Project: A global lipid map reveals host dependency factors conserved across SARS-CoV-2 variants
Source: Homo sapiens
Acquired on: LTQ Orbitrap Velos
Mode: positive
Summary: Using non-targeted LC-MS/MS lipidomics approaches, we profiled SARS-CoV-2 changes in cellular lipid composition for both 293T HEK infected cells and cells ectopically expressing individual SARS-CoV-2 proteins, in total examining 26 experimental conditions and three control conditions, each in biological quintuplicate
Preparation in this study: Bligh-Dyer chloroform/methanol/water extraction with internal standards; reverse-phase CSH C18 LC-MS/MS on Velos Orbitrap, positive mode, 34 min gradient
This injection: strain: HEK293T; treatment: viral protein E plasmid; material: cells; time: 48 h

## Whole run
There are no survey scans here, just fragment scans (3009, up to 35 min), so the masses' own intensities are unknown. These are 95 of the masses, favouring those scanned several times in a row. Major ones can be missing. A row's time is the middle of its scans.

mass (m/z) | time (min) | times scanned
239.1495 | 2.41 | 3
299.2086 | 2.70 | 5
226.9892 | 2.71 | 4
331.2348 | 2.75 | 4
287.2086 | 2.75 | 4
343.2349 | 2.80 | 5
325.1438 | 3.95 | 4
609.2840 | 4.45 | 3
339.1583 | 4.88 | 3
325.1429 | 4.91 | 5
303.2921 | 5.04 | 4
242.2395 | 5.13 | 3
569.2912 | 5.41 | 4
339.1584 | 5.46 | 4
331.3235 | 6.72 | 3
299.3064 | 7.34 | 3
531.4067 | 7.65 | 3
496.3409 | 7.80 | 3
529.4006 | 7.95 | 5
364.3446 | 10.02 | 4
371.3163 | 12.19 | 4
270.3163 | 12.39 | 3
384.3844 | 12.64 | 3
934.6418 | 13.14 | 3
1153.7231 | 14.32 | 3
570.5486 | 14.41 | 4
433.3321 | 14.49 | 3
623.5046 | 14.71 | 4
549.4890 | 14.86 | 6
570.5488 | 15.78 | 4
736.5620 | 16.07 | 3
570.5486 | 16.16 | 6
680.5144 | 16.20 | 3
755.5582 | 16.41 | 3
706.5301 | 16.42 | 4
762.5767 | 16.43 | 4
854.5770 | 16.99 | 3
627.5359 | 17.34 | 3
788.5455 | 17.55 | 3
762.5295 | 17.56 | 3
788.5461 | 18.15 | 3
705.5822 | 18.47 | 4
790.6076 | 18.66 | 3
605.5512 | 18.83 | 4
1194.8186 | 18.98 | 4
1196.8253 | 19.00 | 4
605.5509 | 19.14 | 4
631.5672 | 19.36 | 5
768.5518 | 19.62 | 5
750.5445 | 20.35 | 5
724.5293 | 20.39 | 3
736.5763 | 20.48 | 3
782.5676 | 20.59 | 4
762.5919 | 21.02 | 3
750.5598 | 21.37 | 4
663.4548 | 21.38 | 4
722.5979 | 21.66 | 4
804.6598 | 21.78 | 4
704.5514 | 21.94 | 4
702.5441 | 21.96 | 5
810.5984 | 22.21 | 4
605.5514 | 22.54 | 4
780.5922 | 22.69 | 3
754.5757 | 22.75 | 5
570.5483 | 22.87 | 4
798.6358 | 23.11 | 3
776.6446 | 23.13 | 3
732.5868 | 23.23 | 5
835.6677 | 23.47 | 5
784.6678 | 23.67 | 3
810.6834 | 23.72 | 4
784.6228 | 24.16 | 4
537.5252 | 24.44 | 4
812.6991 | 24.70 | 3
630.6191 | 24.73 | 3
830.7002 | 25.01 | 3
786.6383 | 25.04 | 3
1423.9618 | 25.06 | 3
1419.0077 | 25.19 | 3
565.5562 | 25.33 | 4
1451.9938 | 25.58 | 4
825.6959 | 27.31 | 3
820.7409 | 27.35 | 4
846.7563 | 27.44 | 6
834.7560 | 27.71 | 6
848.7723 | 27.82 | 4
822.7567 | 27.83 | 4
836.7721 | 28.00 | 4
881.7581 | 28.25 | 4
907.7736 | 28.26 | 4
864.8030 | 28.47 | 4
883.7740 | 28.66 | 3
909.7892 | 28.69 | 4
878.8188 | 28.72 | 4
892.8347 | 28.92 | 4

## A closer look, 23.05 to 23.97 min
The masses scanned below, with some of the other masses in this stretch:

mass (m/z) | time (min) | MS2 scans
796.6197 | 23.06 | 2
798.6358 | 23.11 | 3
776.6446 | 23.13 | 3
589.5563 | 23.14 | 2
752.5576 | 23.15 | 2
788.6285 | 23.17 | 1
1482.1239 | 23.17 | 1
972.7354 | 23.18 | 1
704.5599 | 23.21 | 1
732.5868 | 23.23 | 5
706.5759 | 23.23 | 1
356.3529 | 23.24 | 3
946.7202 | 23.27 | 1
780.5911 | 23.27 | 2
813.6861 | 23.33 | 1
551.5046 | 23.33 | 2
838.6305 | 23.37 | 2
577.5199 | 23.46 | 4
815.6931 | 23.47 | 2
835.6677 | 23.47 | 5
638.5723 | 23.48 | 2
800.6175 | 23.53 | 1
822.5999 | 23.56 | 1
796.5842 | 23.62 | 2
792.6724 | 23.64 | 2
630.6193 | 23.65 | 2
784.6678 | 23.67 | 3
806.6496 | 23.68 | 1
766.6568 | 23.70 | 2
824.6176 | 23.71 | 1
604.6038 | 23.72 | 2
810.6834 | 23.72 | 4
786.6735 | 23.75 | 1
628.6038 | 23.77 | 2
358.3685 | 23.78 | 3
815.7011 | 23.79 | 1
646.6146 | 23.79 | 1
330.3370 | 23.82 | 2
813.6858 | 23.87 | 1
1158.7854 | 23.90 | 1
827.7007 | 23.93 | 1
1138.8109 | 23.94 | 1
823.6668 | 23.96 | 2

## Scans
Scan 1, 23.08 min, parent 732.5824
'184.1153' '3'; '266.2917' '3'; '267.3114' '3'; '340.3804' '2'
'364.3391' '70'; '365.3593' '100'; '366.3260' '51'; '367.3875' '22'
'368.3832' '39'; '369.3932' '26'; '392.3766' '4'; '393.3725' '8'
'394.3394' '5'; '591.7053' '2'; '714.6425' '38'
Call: Ion formula probably C41H81NO7P+. What was isolated is the M+2 isotope of that ion.

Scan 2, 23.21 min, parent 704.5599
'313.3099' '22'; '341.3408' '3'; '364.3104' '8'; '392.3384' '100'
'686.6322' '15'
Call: Ion formula probably C39H79NO7P+. This scan alone may not settle the call.

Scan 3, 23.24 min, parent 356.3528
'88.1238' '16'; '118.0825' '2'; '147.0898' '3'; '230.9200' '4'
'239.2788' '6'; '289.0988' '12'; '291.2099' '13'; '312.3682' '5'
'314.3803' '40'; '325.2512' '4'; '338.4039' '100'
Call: Ion formula probably C22H46NO2+. Much of the strong signal is not assigned to this ion.

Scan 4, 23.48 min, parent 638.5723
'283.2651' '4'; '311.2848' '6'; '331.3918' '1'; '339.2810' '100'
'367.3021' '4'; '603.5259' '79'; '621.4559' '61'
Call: Ion formula probably C39H76NO5+. Much of the strong signal is not assigned to this ion.

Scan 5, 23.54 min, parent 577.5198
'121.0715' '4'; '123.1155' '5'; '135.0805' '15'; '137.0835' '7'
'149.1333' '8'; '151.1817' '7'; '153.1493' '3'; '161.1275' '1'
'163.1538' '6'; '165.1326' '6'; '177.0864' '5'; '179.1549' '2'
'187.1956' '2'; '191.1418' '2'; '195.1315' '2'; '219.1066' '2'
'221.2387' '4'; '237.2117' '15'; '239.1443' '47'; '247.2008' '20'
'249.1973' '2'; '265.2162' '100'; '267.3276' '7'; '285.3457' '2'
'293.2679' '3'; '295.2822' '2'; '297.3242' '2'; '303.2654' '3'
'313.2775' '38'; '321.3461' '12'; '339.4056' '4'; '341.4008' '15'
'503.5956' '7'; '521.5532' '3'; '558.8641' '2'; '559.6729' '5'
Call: Composition C37H69O4+; not identified further.

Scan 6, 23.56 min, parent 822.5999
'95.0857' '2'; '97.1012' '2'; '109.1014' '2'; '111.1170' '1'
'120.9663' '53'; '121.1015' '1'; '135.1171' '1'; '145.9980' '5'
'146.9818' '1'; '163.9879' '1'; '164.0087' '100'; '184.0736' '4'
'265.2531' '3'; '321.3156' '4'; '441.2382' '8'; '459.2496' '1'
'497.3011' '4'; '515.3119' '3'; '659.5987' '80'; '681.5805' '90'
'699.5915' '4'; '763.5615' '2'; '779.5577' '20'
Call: C45H86NNaO8P+; most likely C45H86NO8P as [M+Na]+. No structure assigned. (p = 0.89).
Assigned peaks: m/z 779.5577 C43H81NaO8P+ loss of C2H5N; m/z 681.5805 C43H78NaO4+; m/z 659.5987 C43H79O4+; m/z 497.3011 C25H47NaO6P+; m/z 441.2382 C21H39NaO6P+; m/z 164.0087 C2H8NNaO4P+; m/z 145.9980 C2H6NNaO3P+

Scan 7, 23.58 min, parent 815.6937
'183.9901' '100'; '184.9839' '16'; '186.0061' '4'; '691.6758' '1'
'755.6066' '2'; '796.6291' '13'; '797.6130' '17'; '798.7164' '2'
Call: Ion formula probably C47H94N2O6P+. What was isolated is the M+2 isotope of that ion.

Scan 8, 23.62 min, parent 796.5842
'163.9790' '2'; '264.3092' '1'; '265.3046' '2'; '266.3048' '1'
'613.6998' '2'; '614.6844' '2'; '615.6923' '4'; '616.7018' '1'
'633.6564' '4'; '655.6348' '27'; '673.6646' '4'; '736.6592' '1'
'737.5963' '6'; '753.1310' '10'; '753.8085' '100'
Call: Ion formula probably C43H84NNaO8P+. This scan alone may not settle the call. Much of the strong signal is not assigned to this ion.

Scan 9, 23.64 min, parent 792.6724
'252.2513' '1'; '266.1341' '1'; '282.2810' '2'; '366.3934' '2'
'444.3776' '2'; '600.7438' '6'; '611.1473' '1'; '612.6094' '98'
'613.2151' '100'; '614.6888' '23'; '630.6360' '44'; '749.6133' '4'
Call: Ion formula probably C48H90NO7+.

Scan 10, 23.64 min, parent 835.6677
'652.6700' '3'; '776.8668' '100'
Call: Composition C47H93N2NaO6P+; not identified further. This scan alone may not settle the call.

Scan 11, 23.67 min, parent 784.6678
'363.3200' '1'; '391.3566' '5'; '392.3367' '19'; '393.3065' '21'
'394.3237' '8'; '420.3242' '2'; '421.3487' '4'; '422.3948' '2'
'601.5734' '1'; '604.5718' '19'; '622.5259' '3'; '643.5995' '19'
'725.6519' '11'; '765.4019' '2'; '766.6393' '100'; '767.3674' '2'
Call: Ion formula probably C46H90NO8+.

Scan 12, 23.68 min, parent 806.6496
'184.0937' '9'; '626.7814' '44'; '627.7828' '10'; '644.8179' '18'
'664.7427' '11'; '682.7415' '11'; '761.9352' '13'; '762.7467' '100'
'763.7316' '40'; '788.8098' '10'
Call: Ion formula probably C46H89NNaO8+. Another ion of the same compound would help confirm this.

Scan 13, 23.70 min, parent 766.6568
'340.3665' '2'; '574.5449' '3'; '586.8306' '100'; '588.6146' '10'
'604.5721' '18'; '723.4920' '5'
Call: Composition C46H88NO7+; not identified further. This scan alone may not settle the call. Much of the strong signal is not assigned to this ion.

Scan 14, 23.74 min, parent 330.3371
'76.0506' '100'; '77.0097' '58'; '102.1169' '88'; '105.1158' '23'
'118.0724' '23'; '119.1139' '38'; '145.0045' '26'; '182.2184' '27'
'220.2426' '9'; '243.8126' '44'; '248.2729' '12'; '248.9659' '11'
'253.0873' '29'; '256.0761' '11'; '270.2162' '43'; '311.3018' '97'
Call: Ion formula probably C20H44NO2+. This scan alone may not settle the call. Much of the strong signal is not assigned to this ion.

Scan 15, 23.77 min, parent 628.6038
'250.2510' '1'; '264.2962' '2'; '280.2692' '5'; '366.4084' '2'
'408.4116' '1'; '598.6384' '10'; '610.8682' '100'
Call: Reads as inorganic or metal-containing ion. (p = 0.80)

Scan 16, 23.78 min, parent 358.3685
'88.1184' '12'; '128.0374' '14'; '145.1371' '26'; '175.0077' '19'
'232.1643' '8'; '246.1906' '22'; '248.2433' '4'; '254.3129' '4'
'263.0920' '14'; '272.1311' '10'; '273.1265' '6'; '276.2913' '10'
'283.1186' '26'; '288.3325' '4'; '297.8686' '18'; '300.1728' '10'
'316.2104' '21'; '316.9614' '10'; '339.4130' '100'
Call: Ion formula probably C22H48NO2+.

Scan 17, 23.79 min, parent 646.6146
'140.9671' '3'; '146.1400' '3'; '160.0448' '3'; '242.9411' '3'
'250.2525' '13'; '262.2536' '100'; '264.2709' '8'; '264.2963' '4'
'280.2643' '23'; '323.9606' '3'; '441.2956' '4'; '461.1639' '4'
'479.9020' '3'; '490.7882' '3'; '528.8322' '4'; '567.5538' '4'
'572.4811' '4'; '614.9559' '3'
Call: C42H80NO3+; most likely C42H79NO3 as [M+H]+. No structure assigned. This scan alone may not settle the call. (p = 0.88).
Assigned peaks: m/z 280.2643 C18H34NO+; m/z 262.2536 C18H32N+; m/z 250.2525 C17H32N+

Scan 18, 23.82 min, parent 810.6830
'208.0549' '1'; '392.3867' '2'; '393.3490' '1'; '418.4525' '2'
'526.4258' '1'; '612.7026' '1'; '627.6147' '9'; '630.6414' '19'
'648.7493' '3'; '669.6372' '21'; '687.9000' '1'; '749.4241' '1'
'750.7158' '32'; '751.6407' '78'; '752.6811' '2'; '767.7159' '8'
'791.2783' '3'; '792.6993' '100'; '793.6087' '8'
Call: Ion formula probably C48H92NO8+. This scan alone may not settle the call.

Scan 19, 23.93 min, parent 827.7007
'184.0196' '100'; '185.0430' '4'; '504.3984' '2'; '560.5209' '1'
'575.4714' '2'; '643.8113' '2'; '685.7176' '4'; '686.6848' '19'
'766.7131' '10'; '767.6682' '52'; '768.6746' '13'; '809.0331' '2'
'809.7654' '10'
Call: Ion formula probably C48H96N2O6P+. This scan alone may not settle the call.

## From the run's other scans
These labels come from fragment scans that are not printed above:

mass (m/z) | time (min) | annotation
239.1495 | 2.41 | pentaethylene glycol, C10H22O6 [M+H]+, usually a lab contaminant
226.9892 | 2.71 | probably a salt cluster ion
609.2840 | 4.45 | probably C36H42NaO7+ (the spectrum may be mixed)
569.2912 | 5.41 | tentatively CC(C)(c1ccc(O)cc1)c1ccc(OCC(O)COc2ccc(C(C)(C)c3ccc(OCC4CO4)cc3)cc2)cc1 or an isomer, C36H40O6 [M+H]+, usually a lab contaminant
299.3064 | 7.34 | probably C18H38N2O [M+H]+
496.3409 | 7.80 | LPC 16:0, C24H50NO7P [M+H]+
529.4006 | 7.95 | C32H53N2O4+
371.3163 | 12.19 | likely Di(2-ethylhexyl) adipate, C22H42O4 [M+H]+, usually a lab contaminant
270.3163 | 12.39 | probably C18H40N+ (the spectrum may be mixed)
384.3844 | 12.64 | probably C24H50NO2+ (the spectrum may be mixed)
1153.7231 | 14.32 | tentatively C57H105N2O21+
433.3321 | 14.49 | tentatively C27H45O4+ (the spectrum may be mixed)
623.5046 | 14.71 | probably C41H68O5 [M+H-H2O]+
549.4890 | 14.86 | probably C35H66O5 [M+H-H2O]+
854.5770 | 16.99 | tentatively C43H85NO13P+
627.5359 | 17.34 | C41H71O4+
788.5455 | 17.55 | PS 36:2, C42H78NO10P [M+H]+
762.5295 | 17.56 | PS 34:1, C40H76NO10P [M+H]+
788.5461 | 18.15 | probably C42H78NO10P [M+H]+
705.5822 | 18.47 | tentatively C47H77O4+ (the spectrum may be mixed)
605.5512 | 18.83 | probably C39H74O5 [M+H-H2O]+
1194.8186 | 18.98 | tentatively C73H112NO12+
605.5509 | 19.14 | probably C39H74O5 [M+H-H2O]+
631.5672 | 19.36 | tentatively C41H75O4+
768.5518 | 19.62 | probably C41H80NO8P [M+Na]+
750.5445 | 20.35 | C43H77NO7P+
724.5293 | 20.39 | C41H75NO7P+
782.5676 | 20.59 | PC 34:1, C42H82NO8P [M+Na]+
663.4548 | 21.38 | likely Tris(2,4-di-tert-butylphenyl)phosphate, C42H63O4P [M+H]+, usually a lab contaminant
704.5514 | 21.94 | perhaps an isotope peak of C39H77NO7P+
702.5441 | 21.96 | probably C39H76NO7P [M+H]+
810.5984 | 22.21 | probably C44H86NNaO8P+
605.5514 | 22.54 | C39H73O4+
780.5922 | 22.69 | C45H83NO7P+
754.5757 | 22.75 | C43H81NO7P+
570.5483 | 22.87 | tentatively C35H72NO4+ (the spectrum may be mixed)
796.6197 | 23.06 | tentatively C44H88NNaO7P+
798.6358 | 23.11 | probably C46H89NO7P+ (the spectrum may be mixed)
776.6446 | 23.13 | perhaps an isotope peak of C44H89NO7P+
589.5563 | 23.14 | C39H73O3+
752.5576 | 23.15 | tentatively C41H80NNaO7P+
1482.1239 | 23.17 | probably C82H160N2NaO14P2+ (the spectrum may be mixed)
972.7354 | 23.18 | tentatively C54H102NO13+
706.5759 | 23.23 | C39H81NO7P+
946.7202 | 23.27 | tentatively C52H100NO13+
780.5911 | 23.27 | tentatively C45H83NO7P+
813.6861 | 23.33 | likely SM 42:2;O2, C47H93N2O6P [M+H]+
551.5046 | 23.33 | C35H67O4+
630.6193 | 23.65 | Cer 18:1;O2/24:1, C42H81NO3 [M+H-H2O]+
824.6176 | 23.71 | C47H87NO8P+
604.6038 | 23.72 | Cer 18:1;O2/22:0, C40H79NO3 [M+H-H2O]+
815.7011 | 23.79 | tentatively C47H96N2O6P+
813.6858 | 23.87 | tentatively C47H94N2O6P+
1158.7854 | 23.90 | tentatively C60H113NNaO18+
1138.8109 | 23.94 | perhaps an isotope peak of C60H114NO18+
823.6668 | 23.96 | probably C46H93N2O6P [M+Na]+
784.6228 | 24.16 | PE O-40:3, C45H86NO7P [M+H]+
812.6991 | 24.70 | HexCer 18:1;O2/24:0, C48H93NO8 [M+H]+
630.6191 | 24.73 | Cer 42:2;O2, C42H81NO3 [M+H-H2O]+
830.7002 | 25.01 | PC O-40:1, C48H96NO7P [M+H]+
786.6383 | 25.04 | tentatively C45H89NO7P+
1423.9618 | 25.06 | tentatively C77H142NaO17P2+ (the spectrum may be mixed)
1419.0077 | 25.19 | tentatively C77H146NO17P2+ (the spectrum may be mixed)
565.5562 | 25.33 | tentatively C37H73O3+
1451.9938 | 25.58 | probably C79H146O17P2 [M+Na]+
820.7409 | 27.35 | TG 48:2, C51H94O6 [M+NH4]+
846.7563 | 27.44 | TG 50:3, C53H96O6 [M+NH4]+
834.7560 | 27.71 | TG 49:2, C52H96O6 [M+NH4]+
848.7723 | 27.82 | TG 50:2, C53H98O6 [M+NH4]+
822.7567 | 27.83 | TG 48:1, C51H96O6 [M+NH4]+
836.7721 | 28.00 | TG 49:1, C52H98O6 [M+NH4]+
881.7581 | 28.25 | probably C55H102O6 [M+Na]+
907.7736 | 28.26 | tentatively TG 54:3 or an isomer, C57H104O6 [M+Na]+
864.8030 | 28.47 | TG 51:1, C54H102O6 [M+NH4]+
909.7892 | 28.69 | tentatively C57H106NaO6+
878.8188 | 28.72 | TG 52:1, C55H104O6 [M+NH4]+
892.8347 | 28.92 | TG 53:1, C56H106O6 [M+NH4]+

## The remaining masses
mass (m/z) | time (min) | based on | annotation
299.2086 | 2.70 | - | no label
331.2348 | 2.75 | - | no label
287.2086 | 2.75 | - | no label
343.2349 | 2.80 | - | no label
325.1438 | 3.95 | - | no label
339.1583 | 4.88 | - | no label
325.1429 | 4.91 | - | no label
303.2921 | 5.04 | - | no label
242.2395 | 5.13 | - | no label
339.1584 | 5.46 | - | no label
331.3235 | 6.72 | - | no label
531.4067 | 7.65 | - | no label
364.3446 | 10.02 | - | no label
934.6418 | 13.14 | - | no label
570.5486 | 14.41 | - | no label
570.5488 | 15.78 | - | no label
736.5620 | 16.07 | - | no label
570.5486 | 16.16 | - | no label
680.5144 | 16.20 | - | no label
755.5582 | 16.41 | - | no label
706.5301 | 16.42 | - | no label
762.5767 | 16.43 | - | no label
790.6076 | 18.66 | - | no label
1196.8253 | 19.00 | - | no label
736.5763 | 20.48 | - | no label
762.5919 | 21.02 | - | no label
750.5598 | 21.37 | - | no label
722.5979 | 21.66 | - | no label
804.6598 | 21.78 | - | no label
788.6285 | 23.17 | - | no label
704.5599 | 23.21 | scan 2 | tentatively C39H79NO7P+
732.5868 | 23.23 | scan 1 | perhaps an isotope peak of C41H81NO7P+
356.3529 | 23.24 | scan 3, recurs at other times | tentatively C22H46NO2+ (the spectrum may be mixed) (perhaps background, or a peak's tail)
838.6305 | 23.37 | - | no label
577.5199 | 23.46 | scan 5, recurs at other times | probably C37H69O4+ (perhaps background, or a peak's tail)
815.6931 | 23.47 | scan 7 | perhaps an isotope peak of C47H94N2O6P+
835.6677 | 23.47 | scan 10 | probably C47H93N2NaO6P+
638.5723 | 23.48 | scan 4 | tentatively C39H76NO5+ (the spectrum may be mixed)
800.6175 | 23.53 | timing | probably [M+H]+ of the molecule that gives 822.5999 (C45H86NO8P)
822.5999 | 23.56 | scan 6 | probably C45H86NO8P [M+Na]+
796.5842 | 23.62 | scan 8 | tentatively C43H84NNaO8P+ (the spectrum may be mixed)
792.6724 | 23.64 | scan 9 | tentatively C48H90NO7+
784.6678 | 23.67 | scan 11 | tentatively C46H90NO8+
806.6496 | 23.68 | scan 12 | tentatively C46H89NNaO8+
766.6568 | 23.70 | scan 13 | probably C46H88NO7+ (the spectrum may be mixed)
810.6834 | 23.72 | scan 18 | tentatively C48H92NO8+
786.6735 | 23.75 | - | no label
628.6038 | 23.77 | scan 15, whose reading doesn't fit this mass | no label
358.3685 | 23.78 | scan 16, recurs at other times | tentatively C22H48NO2+ (perhaps background, or a peak's tail)
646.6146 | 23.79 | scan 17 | probably C42H79NO3 [M+H]+
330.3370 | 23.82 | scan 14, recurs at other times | tentatively C20H44NO2+ (the spectrum may be mixed) (perhaps background, or a peak's tail)
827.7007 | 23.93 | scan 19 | tentatively C48H96N2O6P+
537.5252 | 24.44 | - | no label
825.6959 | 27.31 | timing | probably [M+Na]+ of the molecule that gives 820.7409 (TG 48:2)
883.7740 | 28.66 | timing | probably [M+Na]+ of the molecule that gives 878.8188 (TG 52:1)

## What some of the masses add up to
- At 23.56 min, 2 masses probably come from one molecule, C45H86NO8P: 822.5999 [M+Na]+ and 800.6175 [M+H]+.
- At 27.35 min, 2 masses probably come from one molecule, TG 48:2 (C51H94O6): 820.7409 [M+NH4]+ and 825.6959 [M+Na]+.
- At 28.72 min, 2 masses probably come from one molecule, TG 52:1 (C55H104O6): 878.8188 [M+NH4]+ and 883.7740 [M+Na]+.